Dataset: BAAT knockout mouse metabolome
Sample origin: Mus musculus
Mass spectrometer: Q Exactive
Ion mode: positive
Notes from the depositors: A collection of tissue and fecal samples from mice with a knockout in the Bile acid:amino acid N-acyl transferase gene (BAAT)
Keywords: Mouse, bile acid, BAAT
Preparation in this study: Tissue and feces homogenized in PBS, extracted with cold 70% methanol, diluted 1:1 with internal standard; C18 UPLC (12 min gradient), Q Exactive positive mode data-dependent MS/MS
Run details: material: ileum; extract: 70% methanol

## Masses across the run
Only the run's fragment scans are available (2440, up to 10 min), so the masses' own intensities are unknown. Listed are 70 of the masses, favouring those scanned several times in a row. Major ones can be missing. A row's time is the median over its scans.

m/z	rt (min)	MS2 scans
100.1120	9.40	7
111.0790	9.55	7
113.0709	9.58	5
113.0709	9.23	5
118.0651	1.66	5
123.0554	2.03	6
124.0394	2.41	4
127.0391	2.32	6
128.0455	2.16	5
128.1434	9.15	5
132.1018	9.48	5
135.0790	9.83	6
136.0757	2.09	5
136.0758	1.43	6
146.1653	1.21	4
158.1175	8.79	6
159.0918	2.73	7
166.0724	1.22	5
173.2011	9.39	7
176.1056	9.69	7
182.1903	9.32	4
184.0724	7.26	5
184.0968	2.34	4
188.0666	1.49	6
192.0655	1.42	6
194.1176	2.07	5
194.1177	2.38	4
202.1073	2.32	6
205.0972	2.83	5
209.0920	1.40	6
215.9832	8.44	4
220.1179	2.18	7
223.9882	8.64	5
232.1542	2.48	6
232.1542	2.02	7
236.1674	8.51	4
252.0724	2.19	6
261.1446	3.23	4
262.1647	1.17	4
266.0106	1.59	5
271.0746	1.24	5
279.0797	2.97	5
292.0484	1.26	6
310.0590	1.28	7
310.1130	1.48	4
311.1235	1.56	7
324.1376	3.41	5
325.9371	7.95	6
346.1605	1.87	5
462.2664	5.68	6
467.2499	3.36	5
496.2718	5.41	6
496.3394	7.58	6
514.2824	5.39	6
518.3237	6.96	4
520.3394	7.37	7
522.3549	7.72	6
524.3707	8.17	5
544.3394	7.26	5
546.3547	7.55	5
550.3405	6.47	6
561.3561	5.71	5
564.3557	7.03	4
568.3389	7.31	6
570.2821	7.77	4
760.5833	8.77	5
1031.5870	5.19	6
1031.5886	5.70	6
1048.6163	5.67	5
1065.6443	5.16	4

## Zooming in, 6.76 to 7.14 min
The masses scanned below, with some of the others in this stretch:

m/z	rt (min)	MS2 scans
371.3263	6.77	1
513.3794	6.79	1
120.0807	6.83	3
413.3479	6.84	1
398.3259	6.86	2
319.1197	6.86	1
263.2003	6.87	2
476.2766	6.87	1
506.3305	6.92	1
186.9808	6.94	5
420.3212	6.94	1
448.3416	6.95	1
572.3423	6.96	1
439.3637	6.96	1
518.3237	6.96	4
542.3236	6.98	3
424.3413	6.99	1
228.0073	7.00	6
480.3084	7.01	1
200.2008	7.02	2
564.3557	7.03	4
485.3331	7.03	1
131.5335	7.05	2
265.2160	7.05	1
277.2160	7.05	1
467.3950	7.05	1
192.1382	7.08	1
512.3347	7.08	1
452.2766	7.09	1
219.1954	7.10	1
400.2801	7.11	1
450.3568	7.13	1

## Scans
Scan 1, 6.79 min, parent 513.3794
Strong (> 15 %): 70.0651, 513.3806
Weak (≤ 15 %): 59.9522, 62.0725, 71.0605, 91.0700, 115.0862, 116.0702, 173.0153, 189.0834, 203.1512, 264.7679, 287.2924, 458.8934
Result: Small ions: 116.0702 C5H10NO2+, 115.0862 C5H11N2O+, 71.0605 C3H7N2+, 70.0651 C4H8N+. Often a marker: 70.0651 (proline immonium); isomers are possible.

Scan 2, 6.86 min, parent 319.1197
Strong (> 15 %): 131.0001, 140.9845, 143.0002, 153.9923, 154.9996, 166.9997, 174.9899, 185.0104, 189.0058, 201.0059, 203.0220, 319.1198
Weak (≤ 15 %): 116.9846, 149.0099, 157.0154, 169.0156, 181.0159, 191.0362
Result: Probably not a sample metabolite as such: nickel adduct ion, NiC17H25O2+. Confidence 0.63.

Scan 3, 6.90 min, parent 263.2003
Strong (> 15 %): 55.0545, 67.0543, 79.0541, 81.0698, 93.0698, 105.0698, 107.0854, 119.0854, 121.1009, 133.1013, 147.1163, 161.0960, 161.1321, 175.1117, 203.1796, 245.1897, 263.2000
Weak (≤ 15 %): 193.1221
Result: A weak lead: FA 17:3;O, C17H28O3, [M+H-H2O]+. Confidence 0.68.
Peak formulas, by exact mass: m/z 55.0545 C4H7+; m/z 67.0543 C5H7+; m/z 79.0541 C6H7+; m/z 81.0698 C6H9+; m/z 93.0698 C7H9+; m/z 105.0698 C8H9+; m/z 107.0854 C8H11+; m/z 119.0854 C9H11+; m/z 121.1009 C9H13+; m/z 133.1013 C10H13+; m/z 147.1163 C11H15+; m/z 161.0960 C11H13O+; m/z 161.1321 C12H17+; m/z 175.1117 C12H15O+ (C5H12O lost); m/z 193.1221 C12H17O2+ (C5H10 lost); m/z 203.1796 C15H23+ (C2H4O2 lost); m/z 245.1897 C17H25O+ (H2O lost); m/z 263.2000 C17H27O2+ precursor

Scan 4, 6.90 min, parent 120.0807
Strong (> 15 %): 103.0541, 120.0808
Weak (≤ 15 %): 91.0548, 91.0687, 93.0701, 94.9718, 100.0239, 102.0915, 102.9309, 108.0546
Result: Composition C8H10N+; not identified further. A better scan would help confirm this. Confidence 0.98.
Peak formulas, by exact mass: m/z 91.0548 C7H7+ (CH3N lost); m/z 93.0701 C7H9+ (HCN lost); m/z 103.0541 C8H7+ (NH3 lost); m/z 120.0808 C8H10N+ precursor

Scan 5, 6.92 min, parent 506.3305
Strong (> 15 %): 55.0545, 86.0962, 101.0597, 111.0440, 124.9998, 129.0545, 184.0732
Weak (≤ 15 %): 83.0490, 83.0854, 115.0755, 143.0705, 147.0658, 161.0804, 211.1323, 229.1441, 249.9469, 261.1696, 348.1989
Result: Small ions: 143.0705 C7H11O3+, 129.0545 C6H9O3+, 115.0755 C6H11O2+, 111.0440 C6H7O2+, 101.0597 C5H9O2+, 86.0962 C5H12N+, 83.0854 C6H11+, 83.0490 C5H7O+, 55.0545 C4H7+.

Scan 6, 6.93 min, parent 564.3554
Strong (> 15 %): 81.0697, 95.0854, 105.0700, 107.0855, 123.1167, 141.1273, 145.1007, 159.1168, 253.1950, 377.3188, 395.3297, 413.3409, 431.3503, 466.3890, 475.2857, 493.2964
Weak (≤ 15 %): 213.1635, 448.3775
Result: Composition C28H54NO8S+; not identified further. Confidence 0.94. Class: Steroids and steroid derivatives.
Peak formulas, by exact mass: m/z 81.0697 C6H9+; m/z 95.0854 C7H11+; m/z 105.0700 C8H9+; m/z 107.0855 C8H11+; m/z 123.1167 C9H15+; m/z 141.1273 C9H17O+; m/z 145.1007 C11H13+; m/z 159.1168 C12H15+; m/z 213.1635 C16H21+; m/z 253.1950 C19H25+; m/z 466.3890 C28H52NO4+ (H2O4S lost); m/z 475.2857 C28H43O4S+; m/z 493.2964 C28H45O5S+

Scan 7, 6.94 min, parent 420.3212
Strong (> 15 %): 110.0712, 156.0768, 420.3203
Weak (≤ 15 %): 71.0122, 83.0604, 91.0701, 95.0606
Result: A weak lead: FA 18:1 amide of histidine, C24H41N3O3, [M+H]+. Confidence 0.55.
Peak formulas, by exact mass: m/z 83.0604 C4H7N2+; m/z 95.0606 C5H7N2+; m/z 110.0712 C5H8N3+; m/z 156.0768 C6H10N3O2+; m/z 420.3203 C24H42N3O3+ precursor

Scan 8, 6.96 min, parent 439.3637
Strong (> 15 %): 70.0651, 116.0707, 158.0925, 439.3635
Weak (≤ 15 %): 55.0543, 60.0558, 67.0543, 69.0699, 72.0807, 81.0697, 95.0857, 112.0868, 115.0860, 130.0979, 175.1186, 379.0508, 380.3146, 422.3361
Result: A weak lead: FA 18:1 amide of arginine, C24H46N4O3, [M+H]+. Confidence 0.52.
Peak formulas, by exact mass: m/z 55.0543 C4H7+; m/z 67.0543 C5H7+; m/z 69.0699 C5H9+; m/z 70.0651 C4H8N+; m/z 72.0807 C4H10N+; m/z 81.0697 C6H9+; m/z 95.0857 C7H11+; m/z 112.0868 C5H10N3+; m/z 115.0860 C5H11N2O+; m/z 116.0707 C5H10NO2+; m/z 130.0979 C5H12N3O+; m/z 158.0925 C6H12N3O2+; m/z 175.1186 C6H15N4O2+; m/z 422.3361 C24H44N3O3+ (NH3 lost); m/z 439.3635 C24H47N4O3+ precursor

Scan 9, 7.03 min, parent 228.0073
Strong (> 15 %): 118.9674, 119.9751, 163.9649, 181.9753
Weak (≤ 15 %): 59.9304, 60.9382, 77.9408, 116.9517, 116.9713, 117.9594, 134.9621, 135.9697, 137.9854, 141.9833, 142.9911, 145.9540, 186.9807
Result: Likely inorganic or metal-containing ion. Confidence 0.80.

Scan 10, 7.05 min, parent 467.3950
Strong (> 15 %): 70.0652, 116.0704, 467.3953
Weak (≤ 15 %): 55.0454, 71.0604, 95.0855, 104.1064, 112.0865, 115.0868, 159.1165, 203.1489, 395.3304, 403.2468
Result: Ion C26H51N4O3+, likely [M+H]+ of C26H50N4O3; structure open. Confidence 0.73.
Peak formulas, by exact mass: m/z 70.0652 C4H8N+; m/z 71.0604 C3H7N2+; m/z 95.0855 C7H11+; m/z 104.1064 C5H14NO+; m/z 112.0865 C5H10N3+; m/z 115.0868 C5H11N2O+; m/z 116.0704 C5H10NO2+; m/z 159.1165 C12H15+; m/z 395.3304 C26H41N3+•; m/z 467.3953 C26H51N4O3+ precursor

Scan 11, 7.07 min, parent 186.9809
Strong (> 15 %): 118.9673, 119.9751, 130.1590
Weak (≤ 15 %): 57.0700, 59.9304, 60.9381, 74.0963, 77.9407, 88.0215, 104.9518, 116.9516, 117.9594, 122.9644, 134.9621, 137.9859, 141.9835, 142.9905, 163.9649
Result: Likely inorganic or metal-containing ion. Confidence 0.80.

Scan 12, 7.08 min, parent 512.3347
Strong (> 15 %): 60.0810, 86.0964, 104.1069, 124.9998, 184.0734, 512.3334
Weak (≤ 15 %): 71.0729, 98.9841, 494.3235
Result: A weak lead: LPC 16:0;O, C24H50NO8P, [M+H]+. Confidence 0.97.
Peak formulas, by exact mass: m/z 60.0810 C3H10N+; m/z 86.0964 C5H12N+; m/z 104.1069 C5H14NO+; m/z 124.9998 C2H6O4P+; m/z 184.0734 C5H15NO4P+; m/z 494.3235 C24H49NO7P+ (H2O lost); m/z 512.3334 C24H51NO8P+ precursor

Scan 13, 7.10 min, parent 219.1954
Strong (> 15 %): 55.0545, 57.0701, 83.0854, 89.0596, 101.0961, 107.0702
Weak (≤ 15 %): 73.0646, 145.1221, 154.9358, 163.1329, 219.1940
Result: [M+H]+ of C12H26O3, probably 1-[2-(2-butoxyethoxy)ethoxy]butane, CCCCOCCOCCOCCCC. Confidence 0.72. Class: Organooxygen compounds.
Ranked candidates for C12H26O3 [M+H]+: 1-[2-(2-butoxyethoxy)ethoxy]butane, CCCCOCCOCCOCCCC 0.72; not listed 0.28
Peak formulas, by exact mass: m/z 55.0545 C4H7+; m/z 57.0701 C4H9+; m/z 73.0646 C4H9O+; m/z 83.0854 C6H11+; m/z 101.0961 C6H13O+; m/z 107.0702 C4H11O3+; m/z 145.1221 C8H17O2+ (C4H10O lost); m/z 163.1329 C8H19O3+ (C4H8 lost); m/z 219.1940 C12H27O3+ precursor

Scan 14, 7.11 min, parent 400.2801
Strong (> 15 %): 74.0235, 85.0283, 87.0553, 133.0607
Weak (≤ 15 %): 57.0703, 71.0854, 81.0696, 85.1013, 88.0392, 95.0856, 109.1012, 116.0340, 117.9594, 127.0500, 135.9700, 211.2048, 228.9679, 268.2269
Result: [M+H]+ of C20H37N3O5; a weak lead is CCCCCCCCCCCCCC(=O)NCC(=O)NC(CC(N)=O)C(=O)O or something close to it. Confidence 0.68. Class: Carboxylic acids and derivatives.
Peak formulas, by exact mass: m/z 57.0703 C4H9+; m/z 74.0235 C2H4NO2+; m/z 85.0283 C4H5O2+; m/z 85.1013 C6H13+; m/z 87.0553 C3H7N2O+; m/z 88.0392 C3H6NO2+; m/z 95.0856 C7H11+; m/z 133.0607 C4H9N2O3+; m/z 268.2269 C16H30NO2+

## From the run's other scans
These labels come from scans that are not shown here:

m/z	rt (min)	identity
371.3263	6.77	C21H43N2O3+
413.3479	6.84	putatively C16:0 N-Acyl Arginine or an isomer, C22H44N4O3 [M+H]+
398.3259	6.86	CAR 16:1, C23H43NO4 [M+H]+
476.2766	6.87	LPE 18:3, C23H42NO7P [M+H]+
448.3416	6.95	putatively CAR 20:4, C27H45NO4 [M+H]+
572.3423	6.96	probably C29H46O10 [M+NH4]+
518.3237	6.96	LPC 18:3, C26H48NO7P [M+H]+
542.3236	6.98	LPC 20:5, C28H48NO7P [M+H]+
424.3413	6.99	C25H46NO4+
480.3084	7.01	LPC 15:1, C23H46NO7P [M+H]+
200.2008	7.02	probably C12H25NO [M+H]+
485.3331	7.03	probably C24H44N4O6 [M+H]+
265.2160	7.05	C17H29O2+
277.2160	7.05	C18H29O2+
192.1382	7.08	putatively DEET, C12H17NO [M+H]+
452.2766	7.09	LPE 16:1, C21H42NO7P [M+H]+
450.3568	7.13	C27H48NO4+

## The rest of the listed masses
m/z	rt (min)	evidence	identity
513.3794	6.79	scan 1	no label
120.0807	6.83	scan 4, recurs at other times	probably C8H10N+ (perhaps background, or a peak's tail)
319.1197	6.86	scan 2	probably a nickel adduct ion
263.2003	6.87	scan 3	tentatively FA 17:3;O, C17H28O3 [M+H-H2O]+
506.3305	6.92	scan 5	no label
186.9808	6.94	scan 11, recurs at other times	probably an inorganic or metal-containing ion (perhaps background, or a peak's tail)
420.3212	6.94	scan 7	tentatively FA 18:1 amide of histidine, C24H41N3O3 [M+H]+
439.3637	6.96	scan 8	tentatively FA 18:1 amide of arginine, C24H46N4O3 [M+H]+
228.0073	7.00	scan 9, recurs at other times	probably an inorganic or metal-containing ion (perhaps background, or a peak's tail)
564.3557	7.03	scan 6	C28H54NO8S+
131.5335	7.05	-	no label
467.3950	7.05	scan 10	probably C26H50N4O3 [M+H]+
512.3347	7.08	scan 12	tentatively LPC 16:0;O, C24H50NO8P [M+H]+
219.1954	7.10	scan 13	likely 1-[2-(2-butoxyethoxy)ethoxy]butane, C12H26O3 [M+H]+, usually a lab contaminant
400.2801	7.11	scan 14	tentatively CCCCCCCCCCCCCC(=O)NCC(=O)NC(CC(N)=O)C(=O)O or an isomer, C20H37N3O5 [M+H]+